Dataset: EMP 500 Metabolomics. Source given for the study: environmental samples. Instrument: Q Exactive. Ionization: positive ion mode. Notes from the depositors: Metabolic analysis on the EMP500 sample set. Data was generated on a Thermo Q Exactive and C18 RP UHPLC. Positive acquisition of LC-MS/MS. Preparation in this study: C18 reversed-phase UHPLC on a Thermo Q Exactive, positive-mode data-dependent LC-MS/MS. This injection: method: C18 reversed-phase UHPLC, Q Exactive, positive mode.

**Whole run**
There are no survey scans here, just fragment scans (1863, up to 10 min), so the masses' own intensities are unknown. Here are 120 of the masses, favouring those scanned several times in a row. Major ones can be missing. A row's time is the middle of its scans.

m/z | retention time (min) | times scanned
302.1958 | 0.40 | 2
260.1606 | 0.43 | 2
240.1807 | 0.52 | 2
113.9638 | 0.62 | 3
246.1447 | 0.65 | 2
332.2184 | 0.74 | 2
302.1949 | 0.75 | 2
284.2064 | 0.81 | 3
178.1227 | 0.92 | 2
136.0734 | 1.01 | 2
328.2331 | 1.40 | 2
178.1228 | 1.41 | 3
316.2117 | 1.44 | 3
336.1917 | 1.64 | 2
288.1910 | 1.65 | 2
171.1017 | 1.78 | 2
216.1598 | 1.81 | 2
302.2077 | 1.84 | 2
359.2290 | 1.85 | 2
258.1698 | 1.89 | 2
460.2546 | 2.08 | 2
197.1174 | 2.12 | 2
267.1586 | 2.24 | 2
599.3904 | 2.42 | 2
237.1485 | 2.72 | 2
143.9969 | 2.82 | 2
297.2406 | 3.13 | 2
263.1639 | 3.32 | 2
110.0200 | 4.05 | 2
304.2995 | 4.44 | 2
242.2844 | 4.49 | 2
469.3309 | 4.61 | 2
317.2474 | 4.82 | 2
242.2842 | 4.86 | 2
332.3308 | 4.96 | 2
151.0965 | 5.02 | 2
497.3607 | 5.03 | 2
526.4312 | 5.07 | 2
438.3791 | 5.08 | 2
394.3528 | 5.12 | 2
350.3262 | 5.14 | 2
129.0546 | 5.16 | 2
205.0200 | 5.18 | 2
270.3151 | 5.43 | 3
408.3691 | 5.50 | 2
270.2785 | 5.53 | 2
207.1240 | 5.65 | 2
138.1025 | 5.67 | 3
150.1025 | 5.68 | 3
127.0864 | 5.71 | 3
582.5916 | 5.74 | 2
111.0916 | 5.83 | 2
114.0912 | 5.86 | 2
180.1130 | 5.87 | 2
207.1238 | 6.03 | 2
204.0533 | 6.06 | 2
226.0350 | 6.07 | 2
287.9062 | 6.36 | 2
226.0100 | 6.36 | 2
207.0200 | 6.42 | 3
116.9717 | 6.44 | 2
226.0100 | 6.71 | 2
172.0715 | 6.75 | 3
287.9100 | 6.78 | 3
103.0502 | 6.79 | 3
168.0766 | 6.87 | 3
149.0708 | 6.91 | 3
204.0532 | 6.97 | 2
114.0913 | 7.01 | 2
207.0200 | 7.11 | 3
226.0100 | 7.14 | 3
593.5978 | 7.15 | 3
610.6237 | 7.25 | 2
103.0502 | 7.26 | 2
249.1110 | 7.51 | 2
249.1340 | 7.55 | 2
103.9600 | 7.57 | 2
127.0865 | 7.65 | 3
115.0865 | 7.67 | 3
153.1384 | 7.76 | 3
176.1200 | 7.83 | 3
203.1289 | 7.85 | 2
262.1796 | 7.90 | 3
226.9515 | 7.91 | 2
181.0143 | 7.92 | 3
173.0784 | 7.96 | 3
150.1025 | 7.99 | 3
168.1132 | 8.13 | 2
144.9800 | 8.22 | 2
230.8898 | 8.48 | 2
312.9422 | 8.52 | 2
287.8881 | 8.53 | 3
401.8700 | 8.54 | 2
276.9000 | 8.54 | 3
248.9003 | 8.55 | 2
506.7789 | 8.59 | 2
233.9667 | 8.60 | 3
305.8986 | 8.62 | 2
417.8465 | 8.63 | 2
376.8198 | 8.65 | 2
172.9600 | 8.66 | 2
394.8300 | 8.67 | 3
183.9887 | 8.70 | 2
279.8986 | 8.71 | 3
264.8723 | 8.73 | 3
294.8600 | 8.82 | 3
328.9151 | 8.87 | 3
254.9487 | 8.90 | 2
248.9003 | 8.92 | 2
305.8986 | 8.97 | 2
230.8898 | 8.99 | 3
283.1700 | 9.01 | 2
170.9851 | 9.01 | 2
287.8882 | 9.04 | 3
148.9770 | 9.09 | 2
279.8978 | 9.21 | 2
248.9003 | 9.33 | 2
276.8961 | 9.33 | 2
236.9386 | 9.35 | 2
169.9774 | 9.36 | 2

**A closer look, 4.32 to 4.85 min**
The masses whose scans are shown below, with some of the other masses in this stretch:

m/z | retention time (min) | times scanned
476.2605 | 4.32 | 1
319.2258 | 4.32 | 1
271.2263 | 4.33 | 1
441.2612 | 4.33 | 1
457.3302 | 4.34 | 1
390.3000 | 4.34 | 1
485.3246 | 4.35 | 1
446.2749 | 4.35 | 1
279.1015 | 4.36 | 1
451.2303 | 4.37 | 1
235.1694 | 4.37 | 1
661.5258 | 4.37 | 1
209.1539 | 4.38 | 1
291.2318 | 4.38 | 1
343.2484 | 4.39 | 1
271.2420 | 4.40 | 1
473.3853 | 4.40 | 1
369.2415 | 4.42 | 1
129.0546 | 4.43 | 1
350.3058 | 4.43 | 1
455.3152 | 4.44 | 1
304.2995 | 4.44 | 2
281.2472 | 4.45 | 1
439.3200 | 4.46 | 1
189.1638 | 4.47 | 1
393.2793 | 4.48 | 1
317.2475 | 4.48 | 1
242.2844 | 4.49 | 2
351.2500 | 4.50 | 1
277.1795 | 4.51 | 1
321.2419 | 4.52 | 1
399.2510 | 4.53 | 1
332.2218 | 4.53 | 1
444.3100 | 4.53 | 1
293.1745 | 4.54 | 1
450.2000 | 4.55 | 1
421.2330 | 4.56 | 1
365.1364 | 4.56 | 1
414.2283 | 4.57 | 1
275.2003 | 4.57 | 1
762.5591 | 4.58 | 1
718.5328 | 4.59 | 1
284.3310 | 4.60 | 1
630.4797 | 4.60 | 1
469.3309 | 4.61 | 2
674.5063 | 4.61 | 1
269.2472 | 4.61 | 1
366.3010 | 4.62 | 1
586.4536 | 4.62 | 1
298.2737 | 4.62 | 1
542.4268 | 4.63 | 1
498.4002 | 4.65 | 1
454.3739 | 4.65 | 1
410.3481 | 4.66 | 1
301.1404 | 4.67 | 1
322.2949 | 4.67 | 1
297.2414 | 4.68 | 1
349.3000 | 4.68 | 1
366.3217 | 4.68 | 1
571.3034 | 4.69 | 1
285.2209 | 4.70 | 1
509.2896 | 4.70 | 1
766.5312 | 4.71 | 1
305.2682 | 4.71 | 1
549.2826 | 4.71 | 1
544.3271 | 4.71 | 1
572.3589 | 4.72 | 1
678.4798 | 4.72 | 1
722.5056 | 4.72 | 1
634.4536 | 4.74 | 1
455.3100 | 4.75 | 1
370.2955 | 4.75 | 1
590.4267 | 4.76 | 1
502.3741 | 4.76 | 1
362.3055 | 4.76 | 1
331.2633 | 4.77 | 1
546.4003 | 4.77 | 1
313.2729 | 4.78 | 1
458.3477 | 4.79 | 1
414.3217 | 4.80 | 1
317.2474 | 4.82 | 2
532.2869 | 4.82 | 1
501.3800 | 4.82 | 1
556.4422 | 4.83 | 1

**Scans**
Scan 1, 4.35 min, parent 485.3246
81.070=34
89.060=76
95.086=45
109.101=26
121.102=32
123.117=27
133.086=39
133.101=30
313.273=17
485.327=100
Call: Best ion formula, uncertain: C30H45O5+.
Annotated peaks: m/z 81.070 C6H9+; m/z 95.086 C7H11+; m/z 109.101 C8H13+; m/z 121.102 C9H13+; m/z 123.117 C9H15+; m/z 133.101 C10H13+; m/z 313.273 C19H37O3+; m/z 485.327 C30H45O5+ (precursor)

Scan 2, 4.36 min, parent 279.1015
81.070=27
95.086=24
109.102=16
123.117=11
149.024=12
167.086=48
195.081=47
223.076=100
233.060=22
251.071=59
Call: C18H15O3+; most likely C18H14O3 as [M+H]+. No structure assigned.
Possible structures for C18H14O3 [M+H]+ (probability): 0.35 2-ethoxy-3-phenylnaphthalene-1,4-dione, CCOC1=C(c2ccccc2)C(=O)c2ccccc2C1=O; 0.05 2-ethoxy-6-phenylnaphthalene-1,4-dione, CCOC1=CC(=O)c2cc(-c3ccccc3)ccc2C1=O; 0.60 other
Annotated peaks: m/z 81.070 C6H9+; m/z 149.024 C8H5O3+; m/z 167.086 C13H11+; m/z 195.081 C14H11O+; m/z 223.076 C15H11O2+; m/z 233.060 C16H9O2+; m/z 251.071 C16H11O3+

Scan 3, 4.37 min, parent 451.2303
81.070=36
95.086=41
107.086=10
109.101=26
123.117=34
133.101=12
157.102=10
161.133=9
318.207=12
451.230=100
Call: [M+Na]+ of C22H36O8; best candidate, uncertain: CC1(C)COC(=O)CCCCC(=O)OCC(C)(C)COC(=O)CCCCC(=O)OC1. Another ion of the same compound would help confirm this.
Annotated peaks: m/z 81.070 C6H9+; m/z 95.086 C7H11+; m/z 107.086 C8H11+; m/z 109.101 C8H13+; m/z 123.117 C9H15+; m/z 133.101 C10H13+; m/z 157.102 C12H13+; m/z 161.133 C12H17+; m/z 451.230 C22H36NaO8+ (precursor)

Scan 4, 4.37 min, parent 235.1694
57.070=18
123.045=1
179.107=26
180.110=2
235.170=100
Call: [M+H]+ of C15H22O2, probably 3,5-Ditert-butyl-4-hydroxybenzaldehyde, CC(C)(C)c1cc(C=O)cc(C(C)(C)C)c1O.
Possible structures for C15H22O2 [M+H]+ (probability): 0.88 3,5-Ditert-butyl-4-hydroxybenzaldehyde, CC(C)(C)c1cc(C=O)cc(C(C)(C)C)c1O; 0.06 3,5-Di-tert-butylsalicylaldehyde, CC(C)(C)c1cc(C=O)c(O)c(C(C)(C)C)c1; 0.06 other
Annotated peaks: m/z 57.070 C4H9+ from *C(C)(C)C; m/z 123.045 C7H7O2+; m/z 179.107 C11H15O2+ from *c1cc(C=O)cc(C(C)(C)C)c1O; m/z 235.170 C15H23O2+ (precursor)

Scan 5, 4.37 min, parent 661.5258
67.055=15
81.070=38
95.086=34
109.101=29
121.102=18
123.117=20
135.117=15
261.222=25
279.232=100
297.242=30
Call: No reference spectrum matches. Ranked ion formulas (unconfirmed): C37H73O9+, score 0.79; C36H74N2O6P+, score 0.08. Top candidate: [M+H]+ of C37H72O9. If C37H73O9+: assigned product ions: 297.242 C18H33O3+, 279.232 C18H31O2+, 261.222 C18H29O+, 135.117 C10H15+, 123.117 C9H15+, 121.102 C9H13+, 109.101 C8H13+, 95.086 C7H11+, 81.070 C6H9+, 67.055 C5H7+.

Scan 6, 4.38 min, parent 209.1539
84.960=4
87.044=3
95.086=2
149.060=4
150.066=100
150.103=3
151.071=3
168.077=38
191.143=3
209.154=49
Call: Best ion formula, uncertain: C13H21O2+. This scan alone may not settle the call.

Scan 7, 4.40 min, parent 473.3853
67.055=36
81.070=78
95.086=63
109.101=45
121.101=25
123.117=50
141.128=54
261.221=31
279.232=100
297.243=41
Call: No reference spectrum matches. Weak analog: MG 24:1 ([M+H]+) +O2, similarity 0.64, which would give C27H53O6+. Ranked ion formulas (unconfirmed): C28H49N4O2+, score 0.22. Fragments with one fitting formula: 123.117 C9H15+, 121.101 C9H13+, 109.101 C8H13+, 95.086 C7H11+, 81.070 C6H9+, 67.055 C5H7+.

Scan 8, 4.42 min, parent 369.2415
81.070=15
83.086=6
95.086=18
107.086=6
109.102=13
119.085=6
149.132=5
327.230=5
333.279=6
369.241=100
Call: Best ion formula, uncertain: C24H33O3+. This scan alone may not settle the call.
Annotated peaks: m/z 81.070 C6H9+; m/z 83.086 C6H11+; m/z 95.086 C7H11+; m/z 107.086 C8H11+; m/z 109.102 C8H13+; m/z 119.085 C9H11+; m/z 149.132 C11H17+; m/z 369.241 C24H33O3+ (precursor)

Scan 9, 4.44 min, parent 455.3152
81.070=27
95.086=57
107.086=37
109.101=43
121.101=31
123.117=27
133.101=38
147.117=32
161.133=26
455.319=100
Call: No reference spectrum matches. Ranked ion formulas (unconfirmed): C29H43O4+, score 0.84. If C29H43O4+: assigned product ions: 161.133 C12H17+, 147.117 C11H15+, 133.101 C10H13+, 123.117 C9H15+, 121.101 C9H13+, 109.101 C8H13+, 107.086 C8H11+, 95.086 C7H11+, 81.070 C6H9+.

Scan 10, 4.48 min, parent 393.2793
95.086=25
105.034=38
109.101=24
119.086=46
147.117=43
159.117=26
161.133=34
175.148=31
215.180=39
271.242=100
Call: Best ion formula, uncertain: C27H37O2+.
Annotated peaks: m/z 95.086 C7H11+; m/z 105.034 C7H5O+; m/z 109.101 C8H13+; m/z 119.086 C9H11+; m/z 147.117 C11H15+; m/z 159.117 C12H15+; m/z 161.133 C12H17+; m/z 175.148 C13H19+; m/z 215.180 C16H23+; m/z 271.242 C20H31+

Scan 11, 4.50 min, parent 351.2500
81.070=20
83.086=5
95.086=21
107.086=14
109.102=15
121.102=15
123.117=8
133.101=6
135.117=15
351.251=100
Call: Best ion formula, uncertain: C21H35O4+.
Annotated peaks: m/z 81.070 C6H9+; m/z 83.086 C6H11+; m/z 95.086 C7H11+; m/z 107.086 C8H11+; m/z 109.102 C8H13+; m/z 121.102 C9H13+; m/z 123.117 C9H15+; m/z 133.101 C10H13+; m/z 135.117 C10H15+; m/z 351.251 C21H35O4+ (precursor)

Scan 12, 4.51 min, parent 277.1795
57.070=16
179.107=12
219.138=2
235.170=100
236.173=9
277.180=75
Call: Tentatively (2,6-ditert-butyl-4-formylphenyl) acetate, CC(=O)Oc1c(C(C)(C)C)cc(C=O)cc1C(C)(C)C or a related isomer (C17H24O3, [M+H]+).
Possible structures for C17H24O3 [M+H]+ (probability): 0.27 (2,6-ditert-butyl-4-formylphenyl) acetate, CC(=O)Oc1c(C(C)(C)C)cc(C=O)cc1C(C)(C)C; 0.05 (2,4-ditert-butyl-6-formylphenyl) acetate, CC(=O)Oc1c(C=O)cc(C(C)(C)C)cc1C(C)(C)C; 0.03 (3,6-ditert-butyl-2-formylphenyl) acetate, CC(=O)Oc1c(C(C)(C)C)ccc(C(C)(C)C)c1C=O; 0.03 CC(=O)OC=C1C=C(C(C)(C)C)C(=O)C(C(C)(C)C)=C1; 0.62 other
Annotated peaks: m/z 57.070 C4H9+; m/z 179.107 C11H15O2+; m/z 235.170 C15H23O2+; m/z 277.180 C17H25O3+ (precursor)

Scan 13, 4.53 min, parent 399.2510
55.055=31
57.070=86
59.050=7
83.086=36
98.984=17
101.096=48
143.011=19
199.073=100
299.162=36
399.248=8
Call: Tri(butoxyethyl)phosphate, CCCCOCCOP(=O)(OCCOCCCC)OCCOCCCC; C18H39O7P, [M+H]+. No standard was run. Likely class: Organic phosphoric acids and derivatives.
Possible structures for C18H39O7P [M+H]+ (probability): 0.97 Tri(butoxyethyl)phosphate, CCCCOCCOP(=O)(OCCOCCCC)OCCOCCCC; 0.03 other
Annotated peaks: m/z 55.055 C4H7+; m/z 57.070 C4H9+ from *CCCC; m/z 59.050 C3H7O+; m/z 83.086 C6H11+; m/z 98.984 H4O4P+; m/z 101.096 C6H13O+ from *CCOCCCC; m/z 143.011 C2H8O5P+; m/z 199.073 C6H16O5P+; m/z 299.162 C12H28O6P+ from *OP(=O)(OCCOCCCC)OCCOCCCC; m/z 399.248 C18H40O7P+ (precursor)

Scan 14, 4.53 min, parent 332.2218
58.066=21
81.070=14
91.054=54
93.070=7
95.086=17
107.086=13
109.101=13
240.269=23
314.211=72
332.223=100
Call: Best ion formula, uncertain: C20H30NO3+.
Annotated peaks: m/z 58.066 C3H8N+; m/z 81.070 C6H9+; m/z 91.054 C7H7+; m/z 93.070 C7H9+; m/z 95.086 C7H11+; m/z 107.086 C8H11+; m/z 109.101 C8H13+; m/z 314.211 C20H28NO2+; m/z 332.223 C20H30NO3+ (precursor)

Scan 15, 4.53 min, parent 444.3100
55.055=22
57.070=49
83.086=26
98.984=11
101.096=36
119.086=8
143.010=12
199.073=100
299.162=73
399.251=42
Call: C20H47NO7P+; most likely C20H43O7P as [M+NH4]+. No structure assigned.
Annotated peaks: m/z 55.055 C4H7+; m/z 57.070 C4H9+; m/z 83.086 C6H11+; m/z 98.984 H4O4P+; m/z 101.096 C6H13O+; m/z 119.086 C9H11+; m/z 143.010 C2H8O5P+; m/z 199.073 C6H16O5P+; m/z 299.162 C12H28O6P+; m/z 399.251 C18H40O7P+

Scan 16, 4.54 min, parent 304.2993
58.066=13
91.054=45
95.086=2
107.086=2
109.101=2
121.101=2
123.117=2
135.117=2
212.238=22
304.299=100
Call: Tentatively Benzododecinium, CCCCCCCCCCCC[N+](C)(C)Cc1ccccc1 or a related isomer (C21H38N, [M]+). Likely class: Benzene and substituted derivatives.
Annotated peaks: m/z 58.066 C3H8N+; m/z 91.054 C7H7+; m/z 109.101 C8H13+; m/z 135.117 C10H15+; m/z 212.238 C14H30N+; m/z 304.299 C21H38N+ (precursor)

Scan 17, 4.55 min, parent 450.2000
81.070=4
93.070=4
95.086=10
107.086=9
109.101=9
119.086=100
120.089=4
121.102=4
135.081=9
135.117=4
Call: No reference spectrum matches. Formula: undetermined. Fragments with one fitting formula: 119.086 C9H11+, 109.101 C8H13+, 107.086 C8H11+, 95.086 C7H11+.

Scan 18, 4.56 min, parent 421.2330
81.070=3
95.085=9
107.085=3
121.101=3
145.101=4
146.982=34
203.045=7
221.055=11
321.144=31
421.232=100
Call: Comes out with scan 13, and the two masses fit one molecule, C18H39O7P, as [M+H]+ there and [M+Na]+ here. [M+Na]+ of C18H39O7P, probably Tri(butoxyethyl)phosphate, CCCCOCCOP(=O)(OCCOCCCC)OCCOCCCC. Likely class: Organic phosphoric acids and derivatives.
Possible structures for C18H39O7P [M+Na]+ (probability): 0.78 Tri(butoxyethyl)phosphate, CCCCOCCOP(=O)(OCCOCCCC)OCCOCCCC; 0.05 tris[2-(2-methylpropoxy)ethyl] phosphate, CC(C)COCCOP(=O)(OCCOCC(C)C)OCCOCC(C)C; 0.17 other
Annotated peaks: m/z 81.070 C6H9+; m/z 95.085 C7H11+; m/z 107.085 C8H11+; m/z 121.101 C9H13+; m/z 145.101 C11H13+; m/z 146.982 C2H5NaO4P+; m/z 203.045 C6H13NaO4P+; m/z 221.055 C6H15NaO5P+; m/z 321.144 C12H27NaO6P+; m/z 421.232 C18H39NaO7P+ (precursor)

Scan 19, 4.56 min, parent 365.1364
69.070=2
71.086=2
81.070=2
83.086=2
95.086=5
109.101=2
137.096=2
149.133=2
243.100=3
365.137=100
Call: Best ion formula, uncertain: C20H22NaO5+.
Possible structures for C20H22O5 [M+Na]+ (probability): 0.13 Phaseollidin, CC(C)(O)CCc1c(O)ccc2c1OC1c3ccc(O)cc3OCC21; 0.04 Lespeflorin C1, CC(C)=CCc1cc(C(=O)C(O)Cc2ccc(O)cc2)c(O)cc1O; 0.83 other
Annotated peaks: m/z 69.070 C5H9+; m/z 71.086 C5H11+; m/z 81.070 C6H9+; m/z 83.086 C6H11+; m/z 95.086 C7H11+; m/z 109.101 C8H13+; m/z 137.096 C9H13O+; m/z 149.133 C11H17+; m/z 243.100 C13H16NaO3+; m/z 365.137 C20H22NaO5+ (precursor)

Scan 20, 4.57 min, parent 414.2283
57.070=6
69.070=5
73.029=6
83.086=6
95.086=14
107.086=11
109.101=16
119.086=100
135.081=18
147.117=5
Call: Best ion formula, uncertain: C24H32NO5+.
Annotated peaks: m/z 57.070 C4H9+; m/z 69.070 C5H9+; m/z 73.029 C3H5O2+; m/z 83.086 C6H11+; m/z 95.086 C7H11+; m/z 107.086 C8H11+; m/z 109.101 C8H13+; m/z 119.086 C9H11+; m/z 135.081 C9H11O+; m/z 147.117 C11H15+

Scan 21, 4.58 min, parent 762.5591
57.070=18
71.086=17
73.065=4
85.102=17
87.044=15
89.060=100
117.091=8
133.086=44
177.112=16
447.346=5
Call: C37H80NO14+; most likely C37H76O14 as [M+NH4]+. No structure assigned. Likely class: Organooxygen compounds.
Possible structures for C37H76O14 [M+NH4]+ (probability): 0.48 CCCCCCCCCCCOCCOCCOCCOCCOCCOCCOCCOCCOCCOCCOCCOCCOCCO; 0.52 other
Annotated peaks: m/z 57.070 C4H9+; m/z 71.086 C5H11+; m/z 73.065 C4H9O+; m/z 85.102 C6H13+; m/z 87.044 C4H7O2+; m/z 89.060 C4H9O2+; m/z 117.091 C6H13O2+; m/z 133.086 C6H13O3+; m/z 177.112 C8H17O4+

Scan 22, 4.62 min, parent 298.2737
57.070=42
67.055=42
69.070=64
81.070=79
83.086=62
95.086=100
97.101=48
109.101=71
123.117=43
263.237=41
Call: Composition C18H36NO2+; not identified further.
Annotated peaks: m/z 57.070 C4H9+; m/z 67.055 C5H7+; m/z 69.070 C5H9+; m/z 81.070 C6H9+; m/z 83.086 C6H11+; m/z 95.086 C7H11+; m/z 97.101 C7H13+; m/z 109.101 C8H13+; m/z 123.117 C9H15+; m/z 263.237 C18H31O+

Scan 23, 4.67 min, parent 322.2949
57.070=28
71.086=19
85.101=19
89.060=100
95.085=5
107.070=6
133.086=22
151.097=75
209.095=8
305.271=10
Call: [M+NH4]+ of C17H36O4; probably 2-[2-(2-undecoxyethoxy)ethoxy]ethanol, CCCCCCCCCCCOCCOCCOCCO or a near isomer. Likely class: Organooxygen compounds.
Annotated peaks: m/z 57.070 C4H9+; m/z 71.086 C5H11+; m/z 85.101 C6H13+; m/z 95.085 C7H11+; m/z 107.070 C4H11O3+; m/z 151.097 C6H15O4+

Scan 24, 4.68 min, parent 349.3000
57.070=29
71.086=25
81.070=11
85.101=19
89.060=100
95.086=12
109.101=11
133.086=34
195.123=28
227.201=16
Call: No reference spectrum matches. Formula: undetermined. Fragments with one fitting formula: 109.101 C8H13+, 95.086 C7H11+, 89.060 C4H9O2+, 85.101 C6H13+, 81.070 C6H9+, 71.086 C5H11+, 57.070 C4H9+. Often a marker: 89.060 (polyethylene glycol unit); isomers are possible.

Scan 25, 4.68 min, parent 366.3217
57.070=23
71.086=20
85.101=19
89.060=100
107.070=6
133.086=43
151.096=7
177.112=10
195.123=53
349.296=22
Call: C19H44NO5+; most likely C19H40O5 as [M+NH4]+. No structure assigned. Likely class: Organooxygen compounds.
Possible structures for C19H40O5 [M+NH4]+ (probability): 0.50 2-[2-[2-(2-undecoxyethoxy)ethoxy]ethoxy]ethanol, CCCCCCCCCCCOCCOCCOCCOCCO; 0.04 2-[2-[2-[2-(9-methyldecoxy)ethoxy]ethoxy]ethoxy]ethanol, CC(C)CCCCCCCCOCCOCCOCCOCCO; 0.46 other
Annotated peaks: m/z 57.070 C4H9+; m/z 71.086 C5H11+; m/z 85.101 C6H13+; m/z 107.070 C4H11O3+; m/z 151.096 C6H15O4+; m/z 195.123 C8H19O5+; m/z 349.296 C19H41O5+

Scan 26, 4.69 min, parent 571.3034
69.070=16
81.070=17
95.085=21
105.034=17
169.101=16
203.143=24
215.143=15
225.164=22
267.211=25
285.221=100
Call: C31H48NaO6S+; most likely C31H48O6S as [M+Na]+. No structure assigned. This scan alone may not settle the call.
Possible structures for C31H48O6S [M+Na]+ (probability): 0.15 halisulfate 1, CC(=CCc1cc(O)ccc1O)CCCC(C)C(CC1C(C)=CCC2C(C)(C)CCCC12C)OS(=O)(=O)O; 0.85 other
Annotated peaks: m/z 69.070 C5H9+; m/z 81.070 C6H9+; m/z 95.085 C7H11+; m/z 105.034 C7H5O+; m/z 169.101 C13H13+; m/z 203.143 C14H19O+; m/z 215.143 C15H19O+; m/z 285.221 C20H29O+

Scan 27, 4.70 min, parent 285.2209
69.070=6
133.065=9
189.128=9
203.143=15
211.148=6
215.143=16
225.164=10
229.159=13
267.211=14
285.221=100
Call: Composition C20H29O+; not identified further.
Annotated peaks: m/z 69.070 C5H9+; m/z 133.065 C9H9O+; m/z 189.128 C13H17O+; m/z 203.143 C14H19O+; m/z 211.148 C16H19+; m/z 215.143 C15H19O+; m/z 225.164 C17H21+; m/z 229.159 C16H21O+; m/z 267.211 C20H27+; m/z 285.221 C20H29O+ (precursor)

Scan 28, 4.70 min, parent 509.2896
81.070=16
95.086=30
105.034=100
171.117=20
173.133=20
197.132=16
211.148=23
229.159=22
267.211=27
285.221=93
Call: C31H41O6+; most likely C31H40O6 as [M+H]+. No structure assigned.
Annotated peaks: m/z 81.070 C6H9+; m/z 95.086 C7H11+; m/z 105.034 C7H5O+; m/z 171.117 C13H15+; m/z 173.133 C13H17+; m/z 197.132 C15H17+; m/z 211.148 C16H19+; m/z 229.159 C16H21O+; m/z 267.211 C20H27+; m/z 285.221 C20H29O+

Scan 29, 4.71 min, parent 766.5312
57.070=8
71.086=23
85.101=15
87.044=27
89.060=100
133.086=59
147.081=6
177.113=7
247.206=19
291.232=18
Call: Tentatively CCCCCCCCCc1ccc(OCCOCCOCCOCCOCCOCCOCCOCCOCCOCCOCCOCCO)cc1 or a related isomer (C39H72O13, [M+NH4]+). Likely class: Phenol ethers.
Possible structures for C39H72O13 [M+NH4]+ (probability): 0.34 CCCCCCCCCc1ccc(OCCOCCOCCOCCOCCOCCOCCOCCOCCOCCOCCOCCO)cc1; 0.10 CCCCCCC(C)(C)c1ccc(OCCOCCOCCOCCOCCOCCOCCOCCOCCOCCOCCOCCO)cc1; 0.06 CCC(C)CCC(CC)c1ccc(OCCOCCOCCOCCOCCOCCOCCOCCOCCOCCOCCOCCO)cc1; 0.03 CCCCC(CCCC)c1ccc(OCCOCCOCCOCCOCCOCCOCCOCCOCCOCCOCCOCCO)cc1; 0.47 other
Annotated peaks: m/z 57.070 C4H9+; m/z 71.086 C5H11+; m/z 85.101 C6H13+; m/z 87.044 C4H7O2+; m/z 89.060 C4H9O2+; m/z 133.086 C6H13O3+; m/z 147.081 C10H11O+; m/z 177.113 C8H17O4+; m/z 247.206 C17H27O+; m/z 291.232 C19H31O2+

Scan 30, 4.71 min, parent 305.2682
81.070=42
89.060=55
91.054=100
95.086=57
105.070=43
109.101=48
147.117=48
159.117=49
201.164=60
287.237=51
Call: Comes out with scan 23, and the two masses fit one molecule, C17H36O4, as [M+NH4]+ there and [M+H]+ here. Tentatively 2-[2-(2-undecoxyethoxy)ethoxy]ethanol, CCCCCCCCCCCOCCOCCOCCO or a related isomer (C17H36O4, [M+H]+). Likely class: Organooxygen compounds. This scan alone may not settle the call.
Annotated peaks: m/z 81.070 C6H9+; m/z 91.054 C7H7+; m/z 95.086 C7H11+; m/z 105.070 C8H9+; m/z 109.101 C8H13+; m/z 147.117 C11H15+

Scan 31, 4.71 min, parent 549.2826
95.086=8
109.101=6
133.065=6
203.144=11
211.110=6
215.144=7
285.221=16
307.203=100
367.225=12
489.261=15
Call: Best ion formula, uncertain: C31H42NaO7+.
Annotated peaks: m/z 95.086 C7H11+; m/z 109.101 C8H13+; m/z 133.065 C9H9O+; m/z 203.144 C14H19O+; m/z 211.110 C13H16NaO+; m/z 215.144 C15H19O+; m/z 285.221 C20H29O+; m/z 307.203 C20H28NaO+; m/z 489.261 C29H38NaO5+

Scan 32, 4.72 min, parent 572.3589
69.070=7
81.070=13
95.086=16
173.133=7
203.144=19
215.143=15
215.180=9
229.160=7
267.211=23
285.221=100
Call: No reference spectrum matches. Ranked ion formulas (unconfirmed): C33H50NO7+, score 0.70. If C33H50NO7+: assigned product ions: 285.221 C20H29O+, 267.211 C20H27+, 229.160 C16H21O+, 215.180 C16H23+, 215.143 C15H19O+, 203.144 C14H19O+, 173.133 C13H17+, 95.086 C7H11+, 81.070 C6H9+, 69.070 C5H9+.

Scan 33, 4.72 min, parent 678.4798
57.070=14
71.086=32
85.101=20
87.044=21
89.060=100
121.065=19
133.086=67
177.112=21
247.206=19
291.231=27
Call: Tentatively CCCCCCCCCc1ccc(OCCOCCOCCOCCOCCOCCOCCOCCOCCOCCO)cc1 or a related isomer (C35H64O11, [M+NH4]+). Likely class: Phenol ethers.
Possible structures for C35H64O11 [M+NH4]+ (probability): 0.18 CCCCCCCCCc1ccc(OCCOCCOCCOCCOCCOCCOCCOCCOCCOCCO)cc1; 0.14 CCCCCCC(C)(C)c1ccc(OCCOCCOCCOCCOCCOCCOCCOCCOCCOCCO)cc1; 0.06 CC(C)CC(C)CC(C)c1ccc(OCCOCCOCCOCCOCCOCCOCCOCCOCCOCCO)cc1; 0.62 other
Annotated peaks: m/z 57.070 C4H9+; m/z 71.086 C5H11+; m/z 85.101 C6H13+; m/z 87.044 C4H7O2+; m/z 89.060 C4H9O2+; m/z 121.065 C8H9O+; m/z 133.086 C6H13O3+; m/z 177.112 C8H17O4+; m/z 247.206 C17H27O+; m/z 291.231 C19H31O2+

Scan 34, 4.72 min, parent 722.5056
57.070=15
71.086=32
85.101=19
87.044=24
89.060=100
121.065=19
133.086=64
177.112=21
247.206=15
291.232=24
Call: Tentatively CCCCCCCCCc1ccc(OCCOCCOCCOCCOCCOCCOCCOCCOCCOCCOCCO)cc1 or a related isomer (C37H68O12, [M+NH4]+). Likely class: Phenol ethers.
Possible structures for C37H68O12 [M+NH4]+ (probability): 0.37 CCCCCCCCCc1ccc(OCCOCCOCCOCCOCCOCCOCCOCCOCCOCCOCCO)cc1; 0.11 CCCCCCC(C)(C)c1ccc(OCCOCCOCCOCCOCCOCCOCCOCCOCCOCCOCCO)cc1; 0.06 CCC(C)CCC(CC)c1ccc(OCCOCCOCCOCCOCCOCCOCCOCCOCCOCCOCCO)cc1; 0.46 other
Annotated peaks: m/z 57.070 C4H9+; m/z 71.086 C5H11+; m/z 85.101 C6H13+; m/z 87.044 C4H7O2+; m/z 89.060 C4H9O2+; m/z 121.065 C8H9O+; m/z 133.086 C6H13O3+; m/z 177.112 C8H17O4+; m/z 247.206 C17H27O+; m/z 291.232 C19H31O2+

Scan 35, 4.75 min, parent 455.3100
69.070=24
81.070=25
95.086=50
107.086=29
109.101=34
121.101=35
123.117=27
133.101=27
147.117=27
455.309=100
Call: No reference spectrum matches. Ranked ion formulas (unconfirmed): C24H43N2O6+, score 0.46. Fragments with one fitting formula: 147.117 C11H15+, 133.101 C10H13+, 123.117 C9H15+, 121.101 C9H13+, 109.101 C8H13+, 107.086 C8H11+, 95.086 C7H11+, 81.070 C6H9+, 69.070 C5H9+.

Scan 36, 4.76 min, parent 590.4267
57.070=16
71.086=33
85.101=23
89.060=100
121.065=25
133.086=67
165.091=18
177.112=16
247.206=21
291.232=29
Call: Tentatively CCCCCCCCCc1ccc(OCCOCCOCCOCCOCCOCCOCCOCCO)cc1 or a related isomer (C31H56O9, [M+NH4]+). Likely class: Phenol ethers.
Possible structures for C31H56O9 [M+NH4]+ (probability): 0.30 CCCCCCCCCc1ccc(OCCOCCOCCOCCOCCOCCOCCOCCO)cc1; 0.20 CCCCCCC(C)(C)c1ccc(OCCOCCOCCOCCOCCOCCOCCOCCO)cc1; 0.50 other
Annotated peaks: m/z 57.070 C4H9+; m/z 71.086 C5H11+; m/z 85.101 C6H13+; m/z 121.065 C8H9O+; m/z 165.091 C10H13O2+; m/z 247.206 C17H27O+; m/z 291.232 C19H31O2+

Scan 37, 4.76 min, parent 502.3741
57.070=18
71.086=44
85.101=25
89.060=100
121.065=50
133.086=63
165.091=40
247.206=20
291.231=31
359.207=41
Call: C27H52NO7+; most likely C27H48O7 as [M+NH4]+. No structure assigned. Likely class: Benzene and substituted derivatives.
Possible structures for C27H48O7 [M+NH4]+ (probability): 0.21 CCCCCCC(C)(C)c1ccc(OCCOCCOCCOCCOCCOCCO)cc1; 0.14 CCCCCCCCCc1ccc(OCCOCCOCCOCCOCCOCCO)cc1; 0.65 other
Annotated peaks: m/z 57.070 C4H9+; m/z 71.086 C5H11+; m/z 85.101 C6H13+; m/z 121.065 C8H9O+; m/z 165.091 C10H13O2+; m/z 247.206 C17H27O+; m/z 359.207 C18H31O7+

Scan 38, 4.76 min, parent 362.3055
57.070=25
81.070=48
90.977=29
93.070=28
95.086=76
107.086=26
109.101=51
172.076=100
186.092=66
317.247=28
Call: Best ion formula, uncertain: C23H40NO2+.
Annotated peaks: m/z 57.070 C4H9+; m/z 81.070 C6H9+; m/z 93.070 C7H9+; m/z 95.086 C7H11+; m/z 107.086 C8H11+; m/z 109.101 C8H13+; m/z 317.247 C21H33O2+

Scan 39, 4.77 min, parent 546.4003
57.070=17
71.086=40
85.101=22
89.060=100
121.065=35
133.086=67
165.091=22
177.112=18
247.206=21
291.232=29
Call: Tentatively CCCCCCCCCc1ccc(OCCOCCOCCOCCOCCOCCOCCO)cc1 or a related isomer (C29H52O8, [M+NH4]+). Likely class: Benzene and substituted derivatives.
Possible structures for C29H52O8 [M+NH4]+ (probability): 0.22 CCCCCCCCCc1ccc(OCCOCCOCCOCCOCCOCCOCCO)cc1; 0.18 CCCCCCC(C)(C)c1ccc(OCCOCCOCCOCCOCCOCCOCCO)cc1; 0.60 other
Annotated peaks: m/z 57.070 C4H9+; m/z 71.086 C5H11+; m/z 85.101 C6H13+; m/z 121.065 C8H9O+; m/z 165.091 C10H13O2+; m/z 247.206 C17H27O+; m/z 291.232 C19H31O2+

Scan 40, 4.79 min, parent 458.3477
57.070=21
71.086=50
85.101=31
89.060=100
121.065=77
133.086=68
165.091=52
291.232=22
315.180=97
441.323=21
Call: C25H48NO6+; most likely C25H44O6 as [M+NH4]+. No structure assigned. Likely class: Benzene and substituted derivatives.
Possible structures for C25H44O6 [M+NH4]+ (probability): 0.28 CCCCCCC(C)(C)c1ccc(OCCOCCOCCOCCOCCO)cc1; 0.14 CCCCCCCCCc1ccc(OCCOCCOCCOCCOCCO)cc1; 0.58 other
Annotated peaks: m/z 57.070 C4H9+; m/z 71.086 C5H11+; m/z 85.101 C6H13+; m/z 121.065 C8H9O+; m/z 165.091 C10H13O2+; m/z 315.180 C16H27O6+; m/z 441.323 C25H45O6+

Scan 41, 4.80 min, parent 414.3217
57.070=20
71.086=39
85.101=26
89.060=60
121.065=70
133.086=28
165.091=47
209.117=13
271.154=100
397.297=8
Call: Tentatively nonoxynol 4, CCCCCCCCCc1ccc(OCCOCCOCCOCCO)cc1 or a related isomer (C23H40O5, [M+NH4]+).
Annotated peaks: m/z 57.070 C4H9+; m/z 71.086 C5H11+; m/z 85.101 C6H13+; m/z 121.065 C8H9O+; m/z 165.091 C10H13O2+; m/z 209.117 C12H17O3+; m/z 271.154 C14H23O5+; m/z 397.297 C23H41O5+

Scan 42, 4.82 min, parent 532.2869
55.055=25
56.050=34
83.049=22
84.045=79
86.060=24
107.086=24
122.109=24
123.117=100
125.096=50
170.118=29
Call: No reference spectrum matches. Formula: undetermined. Fragments with one fitting formula: 123.117 C9H15+, 107.086 C8H11+, 86.060 C4H8NO+, 84.045 C4H6NO+, 83.049 C5H7O+, 56.050 C3H6N+, 55.055 C4H7+. Often a marker: 84.045 (glutamate or glutamine fragment); isomers are possible.

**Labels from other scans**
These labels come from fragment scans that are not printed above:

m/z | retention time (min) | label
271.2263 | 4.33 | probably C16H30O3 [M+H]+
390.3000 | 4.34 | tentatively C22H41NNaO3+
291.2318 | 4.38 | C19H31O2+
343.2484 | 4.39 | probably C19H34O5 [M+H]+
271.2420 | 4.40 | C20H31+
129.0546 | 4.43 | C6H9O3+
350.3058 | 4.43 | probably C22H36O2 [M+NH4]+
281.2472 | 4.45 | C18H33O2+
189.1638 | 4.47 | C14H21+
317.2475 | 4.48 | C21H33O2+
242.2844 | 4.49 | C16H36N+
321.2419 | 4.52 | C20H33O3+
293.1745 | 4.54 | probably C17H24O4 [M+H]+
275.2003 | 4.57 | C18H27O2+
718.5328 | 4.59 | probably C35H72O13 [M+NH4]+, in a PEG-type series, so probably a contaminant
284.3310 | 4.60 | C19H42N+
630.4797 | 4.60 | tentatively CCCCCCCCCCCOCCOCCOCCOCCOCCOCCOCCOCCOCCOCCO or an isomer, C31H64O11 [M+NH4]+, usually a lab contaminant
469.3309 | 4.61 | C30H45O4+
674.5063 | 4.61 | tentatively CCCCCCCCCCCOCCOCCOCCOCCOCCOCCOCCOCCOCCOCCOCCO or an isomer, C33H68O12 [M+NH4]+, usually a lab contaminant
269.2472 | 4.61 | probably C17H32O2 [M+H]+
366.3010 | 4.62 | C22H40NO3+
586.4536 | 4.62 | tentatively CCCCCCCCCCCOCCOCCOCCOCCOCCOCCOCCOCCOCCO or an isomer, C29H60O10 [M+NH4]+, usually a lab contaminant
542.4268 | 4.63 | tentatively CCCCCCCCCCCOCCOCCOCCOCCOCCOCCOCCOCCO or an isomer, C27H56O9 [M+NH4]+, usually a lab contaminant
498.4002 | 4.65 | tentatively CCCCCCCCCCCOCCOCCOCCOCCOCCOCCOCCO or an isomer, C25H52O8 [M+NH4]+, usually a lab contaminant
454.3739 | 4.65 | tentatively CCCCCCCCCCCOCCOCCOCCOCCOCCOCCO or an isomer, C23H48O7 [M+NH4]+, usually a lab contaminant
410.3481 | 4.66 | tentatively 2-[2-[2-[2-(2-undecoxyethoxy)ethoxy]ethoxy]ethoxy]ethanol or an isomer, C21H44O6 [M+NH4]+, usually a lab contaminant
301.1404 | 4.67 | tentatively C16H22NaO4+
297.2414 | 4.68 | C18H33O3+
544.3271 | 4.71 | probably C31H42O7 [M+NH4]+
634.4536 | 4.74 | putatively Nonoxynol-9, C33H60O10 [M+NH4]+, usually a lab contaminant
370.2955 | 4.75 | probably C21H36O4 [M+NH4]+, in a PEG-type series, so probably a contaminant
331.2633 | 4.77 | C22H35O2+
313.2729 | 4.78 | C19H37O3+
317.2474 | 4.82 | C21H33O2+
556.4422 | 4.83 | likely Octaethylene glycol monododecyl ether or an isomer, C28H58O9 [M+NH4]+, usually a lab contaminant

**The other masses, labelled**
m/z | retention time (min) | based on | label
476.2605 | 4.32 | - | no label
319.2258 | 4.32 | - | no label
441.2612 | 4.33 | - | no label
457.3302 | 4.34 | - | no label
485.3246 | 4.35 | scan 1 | tentatively C30H45O5+
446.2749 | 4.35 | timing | probably [M+NH4]+ of the molecule that gives 451.2303 (C22H36O8), usually a lab contaminant
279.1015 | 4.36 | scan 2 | probably C18H14O3 [M+H]+
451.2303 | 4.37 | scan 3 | tentatively CC1(C)COC(=O)CCCCC(=O)OCC(C)(C)COC(=O)CCCCC(=O)OC1, C22H36O8 [M+Na]+, usually a lab contaminant
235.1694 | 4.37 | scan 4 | likely 3,5-Ditert-butyl-4-hydroxybenzaldehyde, C15H22O2 [M+H]+, usually a lab contaminant
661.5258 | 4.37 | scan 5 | no label
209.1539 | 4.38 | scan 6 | tentatively C13H21O2+
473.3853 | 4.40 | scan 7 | no label
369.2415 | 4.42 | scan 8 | tentatively C24H33O3+
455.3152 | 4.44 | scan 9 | no label
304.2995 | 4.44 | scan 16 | tentatively Benzododecinium or an isomer, C21H38N [M]+, usually a lab contaminant
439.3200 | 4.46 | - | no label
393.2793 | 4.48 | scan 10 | tentatively C27H37O2+
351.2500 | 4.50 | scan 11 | tentatively C21H35O4+
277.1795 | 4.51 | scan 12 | tentatively (2,6-ditert-butyl-4-formylphenyl) acetate or an isomer, C17H24O3 [M+H]+, usually a lab contaminant
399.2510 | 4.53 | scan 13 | Tri(butoxyethyl)phosphate, C18H39O7P [M+H]+, usually a lab contaminant
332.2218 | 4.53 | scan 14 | tentatively C20H30NO3+
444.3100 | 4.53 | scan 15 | probably C20H43O7P [M+NH4]+
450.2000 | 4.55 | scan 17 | no label
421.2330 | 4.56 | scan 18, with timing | probably [M+Na]+ of the molecule that gives 399.2510 (Tri(butoxyethyl)phosphate), usually a lab contaminant
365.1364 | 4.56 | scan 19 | tentatively C20H22NaO5+
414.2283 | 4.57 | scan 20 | tentatively C24H32NO5+
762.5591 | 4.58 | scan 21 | probably C37H76O14 [M+NH4]+, in a PEG-type series, so probably a contaminant
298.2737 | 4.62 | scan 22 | C18H36NO2+
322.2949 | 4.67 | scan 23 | likely 2-[2-(2-undecoxyethoxy)ethoxy]ethanol or an isomer, C17H36O4 [M+NH4]+, usually a lab contaminant
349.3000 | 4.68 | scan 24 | no label
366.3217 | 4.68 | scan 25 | probably C19H40O5 [M+NH4]+, in a PEG-type series, so probably a contaminant
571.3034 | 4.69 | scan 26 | probably C31H48O6S [M+Na]+
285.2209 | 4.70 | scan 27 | C20H29O+
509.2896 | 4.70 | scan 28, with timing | probably [M+H-H2O]+ of the molecule that gives 544.3271 (C31H42O7)
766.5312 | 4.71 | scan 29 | tentatively CCCCCCCCCc1ccc(OCCOCCOCCOCCOCCOCCOCCOCCOCCOCCOCCOCCO)cc1 or an isomer, C39H72O13 [M+NH4]+, usually a lab contaminant
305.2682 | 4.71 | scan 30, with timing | probably [M+H]+ of the molecule that gives 322.2949 (likely 2-[2-(2-undecoxyethoxy)ethoxy]ethanol or an isomer), usually a lab contaminant
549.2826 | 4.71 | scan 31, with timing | probably [M+Na]+ of the molecule that gives 544.3271 (C31H42O7)
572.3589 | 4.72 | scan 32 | no label
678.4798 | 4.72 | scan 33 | tentatively CCCCCCCCCc1ccc(OCCOCCOCCOCCOCCOCCOCCOCCOCCOCCO)cc1 or an isomer, C35H64O11 [M+NH4]+, usually a lab contaminant
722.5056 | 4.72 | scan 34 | tentatively CCCCCCCCCc1ccc(OCCOCCOCCOCCOCCOCCOCCOCCOCCOCCOCCO)cc1 or an isomer, C37H68O12 [M+NH4]+, usually a lab contaminant
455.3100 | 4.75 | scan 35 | no label
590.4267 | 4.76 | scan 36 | tentatively CCCCCCCCCc1ccc(OCCOCCOCCOCCOCCOCCOCCOCCO)cc1 or an isomer, C31H56O9 [M+NH4]+, usually a lab contaminant
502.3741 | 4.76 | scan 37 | probably C27H48O7 [M+NH4]+, in a PEG-type series, so probably a contaminant
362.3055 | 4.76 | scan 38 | tentatively C23H40NO2+
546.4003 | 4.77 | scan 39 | tentatively CCCCCCCCCc1ccc(OCCOCCOCCOCCOCCOCCOCCO)cc1 or an isomer, C29H52O8 [M+NH4]+, usually a lab contaminant
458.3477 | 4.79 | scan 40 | probably C25H44O6 [M+NH4]+, in a PEG-type series, so probably a contaminant
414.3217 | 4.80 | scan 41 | tentatively nonoxynol 4 or an isomer, C23H40O5 [M+NH4]+, usually a lab contaminant
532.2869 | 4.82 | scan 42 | no label
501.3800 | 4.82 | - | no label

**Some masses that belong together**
- At 4.37 min, 2 masses probably come from one molecule, tentatively CC1(C)COC(=O)CCCCC(=O)OCC(C)(C)COC(=O)CCCCC(=O)OC1 (C22H36O8), usually a lab contaminant: 451.2303 [M+Na]+ and 446.2749 [M+NH4]+.
- At 4.53 min, 2 masses probably come from one molecule, Tri(butoxyethyl)phosphate (C18H39O7P), usually a lab contaminant: 399.2510 [M+H]+ and 421.2330 [M+Na]+.
- At 4.67 min, 2 masses probably come from one molecule, likely 2-[2-(2-undecoxyethoxy)ethoxy]ethanol or an isomer (C17H36O4), usually a lab contaminant: 322.2949 [M+NH4]+ and 305.2682 [M+H]+.
- At 4.71 min, 3 masses probably come from one molecule, C31H42O7: 544.3271 [M+NH4]+, 549.2826 [M+Na]+ and 509.2896 [M+H-H2O]+.